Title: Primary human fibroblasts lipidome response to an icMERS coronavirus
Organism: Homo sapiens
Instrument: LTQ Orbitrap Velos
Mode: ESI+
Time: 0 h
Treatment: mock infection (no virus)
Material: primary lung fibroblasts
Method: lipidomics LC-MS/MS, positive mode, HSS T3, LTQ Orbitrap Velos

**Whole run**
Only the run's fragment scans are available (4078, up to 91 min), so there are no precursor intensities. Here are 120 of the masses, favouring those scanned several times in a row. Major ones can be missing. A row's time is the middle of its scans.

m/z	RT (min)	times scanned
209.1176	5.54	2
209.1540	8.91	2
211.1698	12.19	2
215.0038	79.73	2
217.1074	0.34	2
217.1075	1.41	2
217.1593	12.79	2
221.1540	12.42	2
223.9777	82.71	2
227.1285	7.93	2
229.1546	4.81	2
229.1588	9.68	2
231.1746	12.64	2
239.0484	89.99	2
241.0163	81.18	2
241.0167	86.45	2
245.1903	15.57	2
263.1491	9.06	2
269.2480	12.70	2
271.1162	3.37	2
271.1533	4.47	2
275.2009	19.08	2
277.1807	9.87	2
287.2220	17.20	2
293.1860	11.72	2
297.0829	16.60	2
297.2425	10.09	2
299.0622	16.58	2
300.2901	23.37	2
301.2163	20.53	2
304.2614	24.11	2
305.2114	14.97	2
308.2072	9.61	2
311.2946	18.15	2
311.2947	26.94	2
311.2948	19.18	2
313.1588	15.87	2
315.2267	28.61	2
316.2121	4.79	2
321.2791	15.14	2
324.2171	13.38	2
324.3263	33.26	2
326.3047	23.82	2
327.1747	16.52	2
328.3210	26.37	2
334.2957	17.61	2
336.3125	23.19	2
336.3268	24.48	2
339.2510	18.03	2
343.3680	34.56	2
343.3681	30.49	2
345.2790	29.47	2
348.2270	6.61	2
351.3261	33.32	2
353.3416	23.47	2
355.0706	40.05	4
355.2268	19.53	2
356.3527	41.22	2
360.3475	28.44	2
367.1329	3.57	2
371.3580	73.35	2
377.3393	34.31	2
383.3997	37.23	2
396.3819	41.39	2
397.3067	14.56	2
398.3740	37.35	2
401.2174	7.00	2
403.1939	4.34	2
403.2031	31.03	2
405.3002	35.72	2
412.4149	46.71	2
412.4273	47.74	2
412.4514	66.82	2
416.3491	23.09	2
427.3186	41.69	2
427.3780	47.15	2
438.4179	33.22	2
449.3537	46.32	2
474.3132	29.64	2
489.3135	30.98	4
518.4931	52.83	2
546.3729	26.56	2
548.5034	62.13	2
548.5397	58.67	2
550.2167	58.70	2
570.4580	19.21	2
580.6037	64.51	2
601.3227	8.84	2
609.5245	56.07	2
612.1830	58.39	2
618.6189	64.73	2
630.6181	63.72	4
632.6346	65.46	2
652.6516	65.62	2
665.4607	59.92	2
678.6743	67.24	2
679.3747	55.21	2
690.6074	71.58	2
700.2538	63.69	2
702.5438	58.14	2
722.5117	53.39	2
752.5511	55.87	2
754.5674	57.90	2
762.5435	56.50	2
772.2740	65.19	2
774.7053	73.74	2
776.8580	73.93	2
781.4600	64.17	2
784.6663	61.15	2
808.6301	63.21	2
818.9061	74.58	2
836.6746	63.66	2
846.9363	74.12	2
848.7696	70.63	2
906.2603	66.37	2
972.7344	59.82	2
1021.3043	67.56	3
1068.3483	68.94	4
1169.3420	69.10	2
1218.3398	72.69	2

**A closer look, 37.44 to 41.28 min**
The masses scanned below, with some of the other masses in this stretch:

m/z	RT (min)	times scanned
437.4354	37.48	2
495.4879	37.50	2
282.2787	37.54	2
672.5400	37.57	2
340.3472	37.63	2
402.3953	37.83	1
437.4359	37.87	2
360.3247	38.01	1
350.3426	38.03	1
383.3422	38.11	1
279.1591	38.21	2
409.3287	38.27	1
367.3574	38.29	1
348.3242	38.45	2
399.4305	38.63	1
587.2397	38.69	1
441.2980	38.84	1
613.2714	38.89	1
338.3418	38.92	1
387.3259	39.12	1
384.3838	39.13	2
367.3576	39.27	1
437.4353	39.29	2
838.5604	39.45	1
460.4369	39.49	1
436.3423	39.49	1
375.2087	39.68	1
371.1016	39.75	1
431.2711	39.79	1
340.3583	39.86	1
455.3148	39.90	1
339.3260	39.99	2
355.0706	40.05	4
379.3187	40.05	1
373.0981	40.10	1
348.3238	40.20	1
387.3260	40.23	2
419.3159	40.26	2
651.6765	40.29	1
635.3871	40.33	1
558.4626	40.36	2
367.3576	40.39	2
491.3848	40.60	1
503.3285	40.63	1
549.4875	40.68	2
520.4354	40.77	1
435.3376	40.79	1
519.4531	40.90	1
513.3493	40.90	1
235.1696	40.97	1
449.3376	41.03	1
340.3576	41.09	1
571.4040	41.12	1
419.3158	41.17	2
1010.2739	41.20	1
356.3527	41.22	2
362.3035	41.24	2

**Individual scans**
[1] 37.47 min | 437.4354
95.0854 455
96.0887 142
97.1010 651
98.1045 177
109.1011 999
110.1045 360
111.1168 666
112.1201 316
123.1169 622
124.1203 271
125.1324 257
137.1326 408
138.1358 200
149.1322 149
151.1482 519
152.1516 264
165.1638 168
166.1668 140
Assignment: Ion formula probably C29H57O2+. Estimated probability 0.77.
Annotated peaks: 165.1638 C12H21+; 151.1482 C11H19+; 149.1322 C11H17+; 137.1326 C10H17+; 125.1324 C9H17+; 123.1169 C9H15+; 111.1168 C8H15+; 109.1011 C8H13+; 97.1010 C7H13+; 95.0854 C7H11+

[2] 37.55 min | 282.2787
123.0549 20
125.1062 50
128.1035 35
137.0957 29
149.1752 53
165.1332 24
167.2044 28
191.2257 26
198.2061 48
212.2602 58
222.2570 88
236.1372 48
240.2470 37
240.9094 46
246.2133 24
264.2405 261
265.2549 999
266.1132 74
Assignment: Ion formula probably C18H36NO+.

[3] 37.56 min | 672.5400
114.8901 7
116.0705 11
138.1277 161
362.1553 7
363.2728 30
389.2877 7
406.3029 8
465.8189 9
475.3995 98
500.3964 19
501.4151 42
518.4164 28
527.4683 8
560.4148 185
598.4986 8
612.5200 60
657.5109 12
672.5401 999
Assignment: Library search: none. Tentative formulas, best first: C38H74NO8+ 0.71. Top candidate: [M+H]+ of C38H73NO8. Assuming C38H74NO8+: fragment formulas: 612.5200 C36H70NO6+, 560.4148 C30H58NO8+, 527.4683 C32H63O5+, 501.4151 C29H57O6+, 500.3964 C28H54NO6+, 475.3995 C27H55O6+, 363.2728 C19H39O6+, 138.1277 C9H16N+, 116.0705 C5H10NO2+. Precursor loses C2H4O2 to 612.5200.

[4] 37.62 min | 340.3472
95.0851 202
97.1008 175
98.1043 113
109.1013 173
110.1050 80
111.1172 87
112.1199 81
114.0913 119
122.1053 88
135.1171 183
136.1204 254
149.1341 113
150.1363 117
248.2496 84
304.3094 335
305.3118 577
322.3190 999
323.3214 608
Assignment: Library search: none. No formula scored well. Precursor loses NH3 to 323.3214. Small ions: 135.1171 C10H15+, 111.1172 C8H15+, 109.1013 C8H13+, 97.1008 C7H13+, 95.0851 C7H11+.

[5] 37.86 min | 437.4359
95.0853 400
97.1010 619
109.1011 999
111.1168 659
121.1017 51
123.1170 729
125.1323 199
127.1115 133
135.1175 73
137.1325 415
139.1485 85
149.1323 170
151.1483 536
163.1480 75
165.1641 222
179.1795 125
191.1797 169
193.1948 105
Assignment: Likely formula C29H56O2 ([M+H]+, ion C29H57O2+). Estimated probability 0.86.
Annotated peaks: 193.1948 C14H25+; 191.1797 C14H23+; 179.1795 C13H23+; 165.1641 C12H21+; 163.1480 C12H19+; 151.1483 C11H19+; 149.1323 C11H17+; 139.1485 C10H19+; 137.1325 C10H17+; 135.1175 C10H15+; 127.1115 C8H15O+; 125.1323 C9H17+; 123.1170 C9H15+; 121.1017 C9H13+; 111.1168 C8H15+; 109.1011 C8H13+; 97.1010 C7H13+; 95.0853 C7H11+

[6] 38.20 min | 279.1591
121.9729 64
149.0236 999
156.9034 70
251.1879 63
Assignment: Likely formula C16H22O4 ([M+H]+, ion C16H23O4+). Estimated probability 0.83. Likely class: Benzene and substituted derivatives.
Annotated peaks: 149.0236 C8H5O3+

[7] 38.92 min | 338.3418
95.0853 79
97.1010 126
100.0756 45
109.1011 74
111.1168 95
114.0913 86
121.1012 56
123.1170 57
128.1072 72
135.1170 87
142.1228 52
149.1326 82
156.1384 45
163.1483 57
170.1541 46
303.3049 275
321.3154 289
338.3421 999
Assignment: C22H43NO, seen as [M+H]+: FA 22:1 amide. Belongs to fatty acid amide.
Annotated peaks: 338.3421 precursor; 321.3154 C22H41O+ (NH3 lost); 303.3049 C22H39+ (H2O + NH3 lost); 170.1541 C10H20NO+; 163.1483 C12H19+; 156.1384 C9H18NO+; 149.1326 C11H17+; 142.1228 C8H16NO+; 135.1170 C10H15+; 128.1072 C7H14NO+; 123.1170 C9H15+; 121.1012 C9H13+; 114.0913 C6H12NO+; 111.1168 C8H15+; 109.1011 C8H13+; 97.1010 C7H13+

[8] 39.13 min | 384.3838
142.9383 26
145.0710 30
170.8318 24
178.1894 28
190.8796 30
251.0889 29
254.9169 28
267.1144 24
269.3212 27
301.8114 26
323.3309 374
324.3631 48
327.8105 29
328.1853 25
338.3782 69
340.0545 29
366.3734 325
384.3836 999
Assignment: Ion formula probably C24H50NO2+. A better scan would help confirm this. Estimated probability 0.84.
Annotated peaks: 384.3836 precursor; 366.3734 C24H48NO+ (H2O lost); 338.3782 C23H48N+ (CH2O2 lost); 324.3631 C22H46N+ (C2H4O2 lost); 323.3309 C22H43O+ (C2H7NO lost); 269.3212 C19H41+

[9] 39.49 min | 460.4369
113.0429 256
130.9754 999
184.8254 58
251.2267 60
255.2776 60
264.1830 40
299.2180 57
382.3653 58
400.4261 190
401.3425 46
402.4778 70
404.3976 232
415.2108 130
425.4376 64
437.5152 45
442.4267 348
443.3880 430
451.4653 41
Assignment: Ion formula probably C27H58NO4+. Some main peaks are unassigned, so the spectrum may be mixed.

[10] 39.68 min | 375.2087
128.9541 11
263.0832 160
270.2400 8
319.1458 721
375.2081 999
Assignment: Ion formula probably C22H32O3P+. Estimated probability 0.64. Likely class: Benzene and substituted derivatives.
Chance of each structure for C22H31O3P [M+H]+: bis(2-tert-butyl-4-methylphenyl) hydrogen phosphite, Cc1ccc(OP(O)Oc2ccc(C)cc2C(C)(C)C)c(C(C)(C)C)c1, p=7%; bis(4-tert-butyl-2-methylphenyl) hydrogen phosphite, Cc1cc(C(C)(C)C)ccc1OP(O)Oc1ccc(C(C)(C)C)cc1C, p=5%; other, p=88%
Annotated peaks: 375.2081 precursor; 319.1458 C18H24O3P+ (C4H8 lost); 263.0832 C14H16O3P+

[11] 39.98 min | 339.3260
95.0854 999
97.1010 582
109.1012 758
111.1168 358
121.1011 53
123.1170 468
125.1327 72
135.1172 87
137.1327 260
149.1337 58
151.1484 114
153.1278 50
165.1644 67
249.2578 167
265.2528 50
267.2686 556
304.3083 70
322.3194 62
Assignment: Likely formula C22H42O2 ([M+H]+, ion C22H43O2+). Estimated probability 0.70.
Annotated peaks: 267.2686 C18H35O+ (C4H8O lost); 265.2528 C18H33O+ (C4H10O lost); 249.2578 C18H33+ (C4H10O2 lost); 165.1644 C12H21+; 153.1278 C10H17O+; 151.1484 C11H19+; 137.1327 C10H17+; 135.1172 C10H15+; 125.1327 C9H17+; 123.1170 C9H15+; 121.1011 C9H13+; 111.1168 C8H15+; 109.1012 C8H13+; 97.1010 C7H13+; 95.0854 C7H11+

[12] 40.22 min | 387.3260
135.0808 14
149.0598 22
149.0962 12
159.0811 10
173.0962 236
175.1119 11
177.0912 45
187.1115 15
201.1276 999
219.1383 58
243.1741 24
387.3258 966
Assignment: Ion formula probably C26H43O2+. Estimated probability 0.64.
Annotated peaks: 387.3258 precursor; 219.1383 C14H19O2+; 201.1276 C14H17O+; 177.0912 C11H13O2+; 173.0962 C12H13O+

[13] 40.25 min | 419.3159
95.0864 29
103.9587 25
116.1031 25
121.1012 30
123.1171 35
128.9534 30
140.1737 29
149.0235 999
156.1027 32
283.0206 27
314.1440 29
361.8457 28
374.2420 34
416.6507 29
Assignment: Composition C26H43O4+; not identified further. Estimated probability 0.94. Likely class: Benzene and substituted derivatives.
Chance of each structure for C26H42O4 [M+H]+: Diisononyl phthalate, CC(C)CCCCCCOC(=O)c1ccccc1C(=O)OCCCCCCC(C)C, p=13%; Octyl decyl phthalate, CCCCCCCCCCOC(=O)c1ccccc1C(=O)OCCCCCCCC, p=5%; 1-O-dodecyl 2-O-(4-methylpentyl) benzene-1,2-dicarboxylate, CCCCCCCCCCCCOC(=O)c1ccccc1C(=O)OCCCC(C)C, p=4%; Dinonyl phthalate, CCCCCCCCCOC(=O)c1ccccc1C(=O)OCCCCCCCCC, p=4%; other, p=74%
Annotated peaks: 149.0235 C8H5O3+

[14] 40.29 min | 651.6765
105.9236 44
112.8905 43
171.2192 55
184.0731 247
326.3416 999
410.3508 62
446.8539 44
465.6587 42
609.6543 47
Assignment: Ion formula probably C42H87N2O2+. Estimated probability 0.68.
Annotated peaks: 609.6543 C41H85O2+ (CH2N2 lost); 326.3416 C21H44NO+

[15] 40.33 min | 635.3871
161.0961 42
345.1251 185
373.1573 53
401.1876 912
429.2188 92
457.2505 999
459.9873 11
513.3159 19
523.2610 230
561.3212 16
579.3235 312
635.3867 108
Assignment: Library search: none. Tentative formulas, best first: C39H56O5P+ 0.33. Precursor loses C4H8 to 579.3235.

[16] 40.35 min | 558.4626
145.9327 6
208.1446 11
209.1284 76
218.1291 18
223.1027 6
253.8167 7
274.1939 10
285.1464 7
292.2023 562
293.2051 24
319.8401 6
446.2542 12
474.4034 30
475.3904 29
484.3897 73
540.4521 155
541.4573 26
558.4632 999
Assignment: Likely formula C34H59N3O3 ([M+H]+, ion C34H60N3O3+). Estimated probability 0.95.
Annotated peaks: 558.4632 precursor; 540.4521 C34H58N3O2+ (H2O lost); 484.3897 C30H50N3O2+ (C4H10O lost); 475.3904 C29H51N2O3+ (C5H9N lost); 474.4034 C29H52N3O2+ (C5H8O lost); 292.2023 C16H26N3O2+; 209.1284 C11H17N2O2+

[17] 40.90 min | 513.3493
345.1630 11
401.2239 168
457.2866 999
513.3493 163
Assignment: Ion formula probably C32H50O3P+. Estimated probability 0.72.
Chance of each structure for C32H49O3P [M+H]+: CC(C)COp1oc2c(C(C)(C)C)cc(C(C)(C)C)cc2c2cc(C(C)(C)C)cc(C(C)(C)C)c2o1, p=12%; CCCCOp1oc2c(C(C)(C)C)cc(C(C)(C)C)cc2c2cc(C(C)(C)C)cc(C(C)(C)C)c2o1 (in silico), p=8%; CC(C)COp1oc2c(CC(C)C)cc(CC(C)C)cc2c2cc(CC(C)C)cc(CC(C)C)c2o1, p=4%; other, p=76%
Annotated peaks: 513.3493 precursor; 457.2866 C28H42O3P+ (C4H8 lost); 401.2239 C24H34O3P+

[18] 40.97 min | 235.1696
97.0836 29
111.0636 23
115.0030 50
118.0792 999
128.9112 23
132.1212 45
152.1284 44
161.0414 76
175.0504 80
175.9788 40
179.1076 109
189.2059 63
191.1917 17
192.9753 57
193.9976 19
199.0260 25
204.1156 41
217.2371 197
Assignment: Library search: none. No formula scored well. Precursor loses C4H8 to 179.1076.

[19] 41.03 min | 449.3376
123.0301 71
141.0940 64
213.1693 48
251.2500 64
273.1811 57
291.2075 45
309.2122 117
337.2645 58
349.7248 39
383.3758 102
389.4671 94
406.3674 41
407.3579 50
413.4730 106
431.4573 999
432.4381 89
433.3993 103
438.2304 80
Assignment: Ion formula probably C26H45N2O4+. A better scan would help confirm this. Some main peaks are unassigned, so the spectrum may be mixed.

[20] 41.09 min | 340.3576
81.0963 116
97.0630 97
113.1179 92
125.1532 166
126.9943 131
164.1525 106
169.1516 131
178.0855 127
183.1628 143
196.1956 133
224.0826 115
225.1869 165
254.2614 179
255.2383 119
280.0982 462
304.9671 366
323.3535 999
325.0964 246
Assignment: Ion formula probably C22H46NO+. Some main peaks are unassigned, so the spectrum may be mixed.

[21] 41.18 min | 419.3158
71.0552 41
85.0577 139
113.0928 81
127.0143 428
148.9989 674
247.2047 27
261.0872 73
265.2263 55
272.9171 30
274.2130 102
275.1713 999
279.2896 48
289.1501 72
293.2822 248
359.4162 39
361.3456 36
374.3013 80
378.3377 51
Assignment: Ion formula probably C26H43O4+. Some main peaks are unassigned, so the spectrum may be mixed.

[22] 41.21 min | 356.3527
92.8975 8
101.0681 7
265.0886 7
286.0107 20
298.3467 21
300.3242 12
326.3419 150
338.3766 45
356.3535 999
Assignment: Composition C22H46NO2+; not identified further. Estimated probability 0.96.
Annotated peaks: 356.3535 precursor; 326.3419 C21H44NO+ (CH2O lost); 298.3467 C20H44N+ (C2H2O2 lost)

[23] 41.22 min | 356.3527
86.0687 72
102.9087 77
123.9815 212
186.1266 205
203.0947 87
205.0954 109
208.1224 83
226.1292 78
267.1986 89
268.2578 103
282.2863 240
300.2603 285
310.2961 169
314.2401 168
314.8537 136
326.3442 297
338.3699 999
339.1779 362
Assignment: Ion formula probably C22H46NO2+. Some main peaks are unassigned, so the spectrum may be mixed.

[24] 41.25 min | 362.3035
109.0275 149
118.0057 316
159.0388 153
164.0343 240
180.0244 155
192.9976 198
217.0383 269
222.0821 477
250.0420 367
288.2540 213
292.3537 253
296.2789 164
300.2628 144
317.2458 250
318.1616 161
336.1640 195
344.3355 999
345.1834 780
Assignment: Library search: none. No formula scored well. Precursor loses C2H7N to 317.2458.

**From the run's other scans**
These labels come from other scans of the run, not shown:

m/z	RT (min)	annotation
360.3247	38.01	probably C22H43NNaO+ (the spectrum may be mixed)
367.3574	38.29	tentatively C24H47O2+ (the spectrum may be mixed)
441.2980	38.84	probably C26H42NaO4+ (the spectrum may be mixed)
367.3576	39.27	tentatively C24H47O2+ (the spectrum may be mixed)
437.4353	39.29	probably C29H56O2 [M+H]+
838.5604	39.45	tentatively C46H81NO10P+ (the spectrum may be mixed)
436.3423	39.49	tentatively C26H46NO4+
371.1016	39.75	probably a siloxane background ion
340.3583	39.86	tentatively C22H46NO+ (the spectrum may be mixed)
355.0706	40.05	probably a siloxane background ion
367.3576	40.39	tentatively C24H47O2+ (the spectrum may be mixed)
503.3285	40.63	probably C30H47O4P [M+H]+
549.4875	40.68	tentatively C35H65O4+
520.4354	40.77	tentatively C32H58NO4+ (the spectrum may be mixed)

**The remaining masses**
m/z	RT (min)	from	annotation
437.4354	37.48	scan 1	tentatively C29H57O2+
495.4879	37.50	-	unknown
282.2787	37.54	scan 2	tentatively C18H36NO+
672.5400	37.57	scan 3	unknown
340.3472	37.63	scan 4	unknown
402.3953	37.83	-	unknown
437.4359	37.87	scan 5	probably C29H56O2 [M+H]+
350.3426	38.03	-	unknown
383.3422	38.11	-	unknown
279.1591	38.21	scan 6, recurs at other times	probably C16H22O4 [M+H]+ (perhaps background, or a peak's tail)
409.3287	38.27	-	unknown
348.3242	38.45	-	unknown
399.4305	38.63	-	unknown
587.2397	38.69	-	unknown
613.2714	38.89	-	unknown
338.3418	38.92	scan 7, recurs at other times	putatively FA 22:1 amide, C22H43NO [M+H]+, usually a lab contaminant (perhaps background, or a peak's tail)
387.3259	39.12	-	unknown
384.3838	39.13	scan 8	tentatively C24H50NO2+
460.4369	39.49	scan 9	tentatively C27H58NO4+ (the spectrum may be mixed)
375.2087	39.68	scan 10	tentatively C22H32O3P+
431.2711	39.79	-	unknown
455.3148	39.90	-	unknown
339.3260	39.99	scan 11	probably C22H42O2 [M+H]+
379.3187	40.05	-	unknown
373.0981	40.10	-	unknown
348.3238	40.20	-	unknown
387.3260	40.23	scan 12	tentatively C26H43O2+
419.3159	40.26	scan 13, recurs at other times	C26H43O4+ (perhaps background, or a peak's tail)
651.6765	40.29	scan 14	tentatively C42H87N2O2+
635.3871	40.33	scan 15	unknown
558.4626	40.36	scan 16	probably C34H59N3O3 [M+H]+
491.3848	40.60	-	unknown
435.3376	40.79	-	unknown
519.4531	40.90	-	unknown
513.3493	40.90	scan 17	tentatively C32H50O3P+
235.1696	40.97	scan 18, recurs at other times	unknown (perhaps background, or a peak's tail)
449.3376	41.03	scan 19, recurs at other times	tentatively C26H45N2O4+ (the spectrum may be mixed) (perhaps background, or a peak's tail)
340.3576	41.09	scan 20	tentatively C22H46NO+ (the spectrum may be mixed)
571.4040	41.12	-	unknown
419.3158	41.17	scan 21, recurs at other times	tentatively C26H43O4+ (the spectrum may be mixed) (perhaps background, or a peak's tail)
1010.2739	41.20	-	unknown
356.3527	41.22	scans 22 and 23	C22H46NO2+
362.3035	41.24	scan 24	unknown